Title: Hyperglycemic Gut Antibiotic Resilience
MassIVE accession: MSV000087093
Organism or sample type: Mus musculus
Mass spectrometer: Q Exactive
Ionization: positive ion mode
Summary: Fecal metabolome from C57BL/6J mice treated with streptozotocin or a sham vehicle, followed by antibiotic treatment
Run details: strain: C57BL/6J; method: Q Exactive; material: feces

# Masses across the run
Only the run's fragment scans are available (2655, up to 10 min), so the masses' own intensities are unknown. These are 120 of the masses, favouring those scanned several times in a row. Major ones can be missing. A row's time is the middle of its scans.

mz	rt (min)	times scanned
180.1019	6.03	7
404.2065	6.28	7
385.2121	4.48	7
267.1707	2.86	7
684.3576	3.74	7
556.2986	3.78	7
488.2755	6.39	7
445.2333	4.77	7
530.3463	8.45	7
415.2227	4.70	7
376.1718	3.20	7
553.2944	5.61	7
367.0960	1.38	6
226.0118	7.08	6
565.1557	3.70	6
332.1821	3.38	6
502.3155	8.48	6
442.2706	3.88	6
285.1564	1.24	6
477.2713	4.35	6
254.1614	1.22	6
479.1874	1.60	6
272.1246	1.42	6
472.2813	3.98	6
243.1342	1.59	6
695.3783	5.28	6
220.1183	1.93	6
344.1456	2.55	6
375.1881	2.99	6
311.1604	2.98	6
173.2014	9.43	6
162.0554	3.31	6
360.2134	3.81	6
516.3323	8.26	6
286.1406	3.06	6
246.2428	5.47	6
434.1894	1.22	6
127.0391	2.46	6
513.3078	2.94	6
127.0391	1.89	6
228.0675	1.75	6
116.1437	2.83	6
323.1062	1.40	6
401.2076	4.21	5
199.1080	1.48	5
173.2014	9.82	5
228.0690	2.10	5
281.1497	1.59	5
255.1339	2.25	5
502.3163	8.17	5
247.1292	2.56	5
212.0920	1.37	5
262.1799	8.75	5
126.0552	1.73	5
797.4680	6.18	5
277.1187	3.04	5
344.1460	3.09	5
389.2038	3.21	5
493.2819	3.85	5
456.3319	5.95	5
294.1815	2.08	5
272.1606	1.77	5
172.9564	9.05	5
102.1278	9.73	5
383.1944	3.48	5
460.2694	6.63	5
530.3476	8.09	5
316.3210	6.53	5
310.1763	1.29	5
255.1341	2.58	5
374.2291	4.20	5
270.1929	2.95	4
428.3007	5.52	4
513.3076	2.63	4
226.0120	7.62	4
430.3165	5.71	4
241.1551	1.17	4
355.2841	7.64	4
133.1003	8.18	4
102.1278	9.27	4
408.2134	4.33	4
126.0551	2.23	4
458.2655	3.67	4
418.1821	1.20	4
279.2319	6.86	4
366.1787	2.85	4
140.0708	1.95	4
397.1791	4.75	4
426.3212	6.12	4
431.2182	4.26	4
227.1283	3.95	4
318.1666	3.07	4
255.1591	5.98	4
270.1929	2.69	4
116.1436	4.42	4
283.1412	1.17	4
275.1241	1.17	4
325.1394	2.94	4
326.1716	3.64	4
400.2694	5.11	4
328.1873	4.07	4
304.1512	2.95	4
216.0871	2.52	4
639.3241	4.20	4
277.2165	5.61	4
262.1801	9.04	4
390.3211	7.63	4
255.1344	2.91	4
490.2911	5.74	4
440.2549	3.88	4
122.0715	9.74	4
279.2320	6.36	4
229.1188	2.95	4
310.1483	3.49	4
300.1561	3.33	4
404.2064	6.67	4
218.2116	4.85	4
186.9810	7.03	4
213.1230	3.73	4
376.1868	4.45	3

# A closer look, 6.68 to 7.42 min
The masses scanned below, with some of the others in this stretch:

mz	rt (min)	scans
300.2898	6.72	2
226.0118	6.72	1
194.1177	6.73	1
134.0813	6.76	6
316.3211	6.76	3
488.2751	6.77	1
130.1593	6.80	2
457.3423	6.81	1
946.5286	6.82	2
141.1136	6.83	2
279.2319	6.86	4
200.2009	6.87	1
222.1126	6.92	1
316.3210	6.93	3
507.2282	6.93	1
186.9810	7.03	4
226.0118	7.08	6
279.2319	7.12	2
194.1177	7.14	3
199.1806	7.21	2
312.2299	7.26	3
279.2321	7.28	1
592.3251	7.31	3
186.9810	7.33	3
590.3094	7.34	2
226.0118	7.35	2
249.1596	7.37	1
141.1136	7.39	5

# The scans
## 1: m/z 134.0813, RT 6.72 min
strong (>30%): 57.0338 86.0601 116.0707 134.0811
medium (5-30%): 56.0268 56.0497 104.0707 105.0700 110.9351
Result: C5H12NO3+; most likely C5H11NO3 as [M+H]+. No structure assigned.
Assigned peaks:
m/z 134.0811 C5H12NO3+ (precursor)
m/z 116.0707 C5H10NO2+ (H2O lost)
m/z 104.0707 C4H10NO2+ (CH2O lost)
m/z 86.0601 C4H8NO+ (CH4O2 lost)
m/z 57.0338 C3H5O+ (C2H7NO2 lost)
m/z 56.0497 C3H6N+ (C2H6O3 lost)
Ranked candidates for C5H11NO3 [M+H]+:
[4-(hydroxymethyl)-1,3-oxazolidin-4-yl]methanol, OCC1(CO)COCN1 30%
6-amino-1,3-dioxepan-5-ol, NC1COCOCC1O 5%
other 65%

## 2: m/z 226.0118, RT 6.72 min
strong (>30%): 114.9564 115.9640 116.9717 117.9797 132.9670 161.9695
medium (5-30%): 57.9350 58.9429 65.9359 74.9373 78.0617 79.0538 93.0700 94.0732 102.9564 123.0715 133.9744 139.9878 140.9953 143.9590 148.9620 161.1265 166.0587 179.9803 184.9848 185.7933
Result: Reads as inorganic or metal-containing ion.

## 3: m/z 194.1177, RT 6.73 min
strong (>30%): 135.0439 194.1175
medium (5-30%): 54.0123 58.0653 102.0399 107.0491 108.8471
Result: [M]+ of C11H16NO2; best candidate, uncertain: (4-carboxyphenyl)methyl-trimethylazanium, C[N+](C)(C)Cc1ccc(C(=O)O)cc1.
Assigned peaks:
m/z 194.1175 C11H16NO2+ (precursor)
m/z 135.0439 C8H7O2+ (C3H9N lost)
m/z 107.0491 C7H7O+ (C4H9NO lost)
m/z 58.0653 C3H8N+
Ranked candidates for C11H16NO2 [M]+:
(4-carboxyphenyl)methyl-trimethylazanium, C[N+](C)(C)Cc1ccc(C(=O)O)cc1 57%
(3-carboxyphenyl)methyl-trimethylazanium, C[N+](C)(C)Cc1cccc(C(=O)O)c1 6%
other 37%

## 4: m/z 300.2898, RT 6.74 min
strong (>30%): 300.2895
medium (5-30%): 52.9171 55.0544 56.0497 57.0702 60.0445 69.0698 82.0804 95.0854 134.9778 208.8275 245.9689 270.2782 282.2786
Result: The ion is C18H38NO2+.
Assigned peaks:
m/z 300.2895 C18H38NO2+ (precursor)
m/z 282.2786 C18H36NO+ (H2O lost)
m/z 270.2782 C17H36NO+ (CH2O lost)
m/z 95.0854 C7H11+
m/z 69.0698 C5H9+
m/z 60.0445 C2H6NO+
m/z 57.0702 C4H9+
m/z 56.0497 C3H6N+
m/z 55.0544 C4H7+

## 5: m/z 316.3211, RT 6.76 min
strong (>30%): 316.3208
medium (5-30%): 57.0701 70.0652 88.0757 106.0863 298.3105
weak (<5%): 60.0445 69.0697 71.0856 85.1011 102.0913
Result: The ion is C19H42NO2+.
Assigned peaks:
m/z 316.3208 C19H42NO2+ (precursor)
m/z 298.3105 C19H40NO+ (H2O lost)
m/z 85.1011 C6H13+
m/z 71.0856 C5H11+
m/z 69.0697 C5H9+
m/z 57.0701 C4H9+

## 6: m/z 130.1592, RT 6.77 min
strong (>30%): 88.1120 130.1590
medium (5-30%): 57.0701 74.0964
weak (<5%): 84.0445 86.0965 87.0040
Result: The ion is C8H20N+. Likely class: Organonitrogen compounds. May be an in-source fragment.
Assigned peaks:
m/z 130.1590 C8H20N+ (precursor)
m/z 88.1120 C5H14N+ (C3H6 lost)
m/z 86.0965 C5H12N+ (C3H8 lost)
m/z 74.0964 C4H12N+ (C4H8 lost)
m/z 57.0701 C4H9+ (C4H11N lost)

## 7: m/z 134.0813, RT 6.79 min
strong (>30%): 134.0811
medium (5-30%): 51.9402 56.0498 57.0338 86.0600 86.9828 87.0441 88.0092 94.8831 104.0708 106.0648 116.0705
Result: C5H12NO3+; most likely C5H11NO3 as [M+H]+. No structure assigned.
Assigned peaks:
m/z 134.0811 C5H12NO3+ (precursor)
m/z 116.0705 C5H10NO2+ (H2O lost)
m/z 104.0708 C4H10NO2+ (CH2O lost)
m/z 87.0441 C4H7O2+ (CH5NO lost)
m/z 86.0600 C4H8NO+ (CH4O2 lost)
m/z 57.0338 C3H5O+ (C2H7NO2 lost)
m/z 56.0498 C3H6N+ (C2H6O3 lost)
Ranked candidates for C5H11NO3 [M+H]+:
[4-(hydroxymethyl)-1,3-oxazolidin-4-yl]methanol, OCC1(CO)COCN1 30%
6-amino-1,3-dioxepan-5-ol, NC1COCOCC1O 5%
other 65%

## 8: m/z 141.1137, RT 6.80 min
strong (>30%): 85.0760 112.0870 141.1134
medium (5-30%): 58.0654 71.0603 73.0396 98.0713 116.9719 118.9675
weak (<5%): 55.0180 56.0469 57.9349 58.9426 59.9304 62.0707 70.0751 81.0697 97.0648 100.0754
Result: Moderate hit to Methenamine, C1N2CN3CN(C2)CN1C3; C6H12N4 as [M+H]+. The formula is firmer than the structure.
Assigned peaks:
m/z 141.1134 C6H13N4+ (precursor)
m/z 112.0870 C5H10N3+ (CH3N lost)
m/z 98.0713 C4H8N3+ (C2H5N lost)
m/z 85.0760 C4H9N2+ (C2H4N2 lost)
m/z 71.0603 C3H7N2+ (C3H6N2 lost)
m/z 58.0654 C3H8N+ (C3H5N3 lost)

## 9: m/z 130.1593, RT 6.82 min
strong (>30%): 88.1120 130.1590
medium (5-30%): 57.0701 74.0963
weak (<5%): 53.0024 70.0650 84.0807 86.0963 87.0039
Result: The ion is C8H20N+. Likely class: Organonitrogen compounds. May be an in-source fragment.
Assigned peaks:
m/z 130.1590 C8H20N+ (precursor)
m/z 88.1120 C5H14N+ (C3H6 lost)
m/z 86.0963 C5H12N+ (C3H8 lost)
m/z 74.0963 C4H12N+ (C4H8 lost)
m/z 57.0701 C4H9+ (C4H11N lost)

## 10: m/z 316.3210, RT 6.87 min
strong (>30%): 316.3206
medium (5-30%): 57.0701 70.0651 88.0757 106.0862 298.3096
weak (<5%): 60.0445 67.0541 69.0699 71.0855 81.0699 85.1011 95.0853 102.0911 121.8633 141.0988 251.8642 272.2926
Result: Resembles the [M+H]+ spectrum of Lauryldiethanolamine (CCCCCCCCCCCCN(CCO)CCO, m/z 274.2741); the precursor differs by +C3H6. Formula C19H41NO2, [M+H]+. Suggests C3H6 more (longer chain).
Assigned peaks:
m/z 316.3206 C19H42NO2+ (precursor)
m/z 298.3096 C19H40NO+ (H2O lost)
m/z 106.0862 C4H12NO2+
m/z 102.0911 C5H12NO+
m/z 88.0757 C4H10NO+
m/z 85.1011 C6H13+
m/z 71.0855 C5H11+
m/z 70.0651 C4H8N+
m/z 69.0699 C5H9+
m/z 60.0445 C2H6NO+
m/z 57.0701 C4H9+

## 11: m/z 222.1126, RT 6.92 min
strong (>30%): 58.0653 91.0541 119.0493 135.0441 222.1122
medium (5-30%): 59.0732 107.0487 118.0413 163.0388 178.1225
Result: The ion is C12H16NO3+.
Assigned peaks:
m/z 222.1122 C12H16NO3+ (precursor)
m/z 178.1225 C11H16NO+ (CO2 lost)
m/z 163.0388 C9H7O3+ (C3H9N lost)
m/z 135.0441 C8H7O2+ (C4H9NO lost)
m/z 119.0493 C8H7O+
m/z 118.0413 C8H6O+•
m/z 107.0487 C7H7O+
m/z 91.0541 C7H7+
m/z 58.0653 C3H8N+

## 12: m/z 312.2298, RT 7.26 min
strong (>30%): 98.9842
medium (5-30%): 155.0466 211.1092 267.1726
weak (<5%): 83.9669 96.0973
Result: C14H35NO4P+; most likely C14H31O4P as [M+NH4]+. No structure assigned. Likely class: Organic phosphoric acids and derivatives.
Assigned peaks:
m/z 267.1726 C12H28O4P+ (C2H7N lost)
m/z 211.1092 C8H20O4P+
m/z 155.0466 C4H12O4P+
m/z 98.9842 H4O4P+
Ranked candidates for C14H31O4P [M+NH4]+:
dibutyl hexyl phosphate, CCCCCCOP(=O)(OCCCC)OCCCC 11%
butyl ethyl octyl phosphate, CCCCCCCCOP(=O)(OCC)OCCCC 4%
other 85%

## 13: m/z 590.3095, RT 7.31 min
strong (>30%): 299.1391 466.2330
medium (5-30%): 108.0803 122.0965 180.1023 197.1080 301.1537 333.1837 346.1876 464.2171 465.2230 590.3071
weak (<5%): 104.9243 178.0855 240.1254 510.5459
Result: By mass alone: 122.0965 C8H12N+, 108.0803 C7H10N+.

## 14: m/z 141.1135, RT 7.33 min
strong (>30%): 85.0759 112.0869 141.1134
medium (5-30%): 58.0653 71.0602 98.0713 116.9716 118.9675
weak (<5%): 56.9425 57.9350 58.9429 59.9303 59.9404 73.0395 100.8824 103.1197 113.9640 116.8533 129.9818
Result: Ion formula probably C6H13N4+. Another ion of the same compound would help confirm this.
Assigned peaks:
m/z 141.1134 C6H13N4+ (precursor)
m/z 112.0869 C5H10N3+ (CH3N lost)
m/z 98.0713 C4H8N3+ (C2H5N lost)
m/z 85.0759 C4H9N2+ (C2H4N2 lost)
m/z 71.0602 C3H7N2+ (C3H6N2 lost)
m/z 58.0653 C3H8N+ (C3H5N3 lost)

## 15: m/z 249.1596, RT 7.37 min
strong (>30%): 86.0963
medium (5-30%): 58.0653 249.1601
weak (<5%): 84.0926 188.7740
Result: C14H21N2O2+; most likely C14H20N2O2 as [M+H]+. No structure assigned.
Assigned peaks:
m/z 249.1601 C14H21N2O2+ (precursor)
m/z 86.0963 C5H12N+
m/z 58.0653 C3H8N+
Ranked candidates for C14H20N2O2 [M+H]+:
N-(4-acetylphenyl)-2-(diethylamino)acetamide, CCN(CC)CC(=O)Nc1ccc(C(C)=O)cc1 15%
other 85%

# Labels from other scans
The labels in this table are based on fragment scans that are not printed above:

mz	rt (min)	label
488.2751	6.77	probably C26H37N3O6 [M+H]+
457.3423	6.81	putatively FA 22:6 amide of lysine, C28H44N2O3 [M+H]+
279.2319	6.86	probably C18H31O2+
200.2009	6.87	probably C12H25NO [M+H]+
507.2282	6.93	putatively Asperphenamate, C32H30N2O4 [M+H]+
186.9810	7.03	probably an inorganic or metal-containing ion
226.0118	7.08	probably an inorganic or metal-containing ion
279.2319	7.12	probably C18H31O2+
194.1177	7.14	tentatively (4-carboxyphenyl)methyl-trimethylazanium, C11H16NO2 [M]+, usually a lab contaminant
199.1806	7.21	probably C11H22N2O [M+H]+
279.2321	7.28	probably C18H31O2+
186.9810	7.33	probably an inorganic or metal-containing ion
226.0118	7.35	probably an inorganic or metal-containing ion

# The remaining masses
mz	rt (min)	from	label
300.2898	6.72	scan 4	C18H38NO2+
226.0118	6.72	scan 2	probably an inorganic or metal-containing ion
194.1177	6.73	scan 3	tentatively (4-carboxyphenyl)methyl-trimethylazanium, C11H16NO2 [M]+, usually a lab contaminant
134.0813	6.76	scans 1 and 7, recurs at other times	probably C5H11NO3 [M+H]+ (perhaps background, or a peak's tail)
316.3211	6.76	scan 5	C19H42NO2+
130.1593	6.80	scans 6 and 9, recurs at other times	C8H20N+ (perhaps background, or a peak's tail)
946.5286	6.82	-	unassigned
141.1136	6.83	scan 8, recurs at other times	tentatively Methenamine or an isomer, C6H12N4 [M+H]+, usually a lab contaminant (perhaps background, or a peak's tail)
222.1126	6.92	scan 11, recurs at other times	C12H16NO3+ (perhaps background, or a peak's tail)
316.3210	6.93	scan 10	probably C19H41NO2 [M+H]+
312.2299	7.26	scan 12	probably C14H31O4P [M+NH4]+
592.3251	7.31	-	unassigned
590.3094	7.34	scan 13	unassigned
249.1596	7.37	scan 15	probably C14H20N2O2 [M+H]+
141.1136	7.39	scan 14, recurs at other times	tentatively C6H13N4+ (perhaps background, or a peak's tail)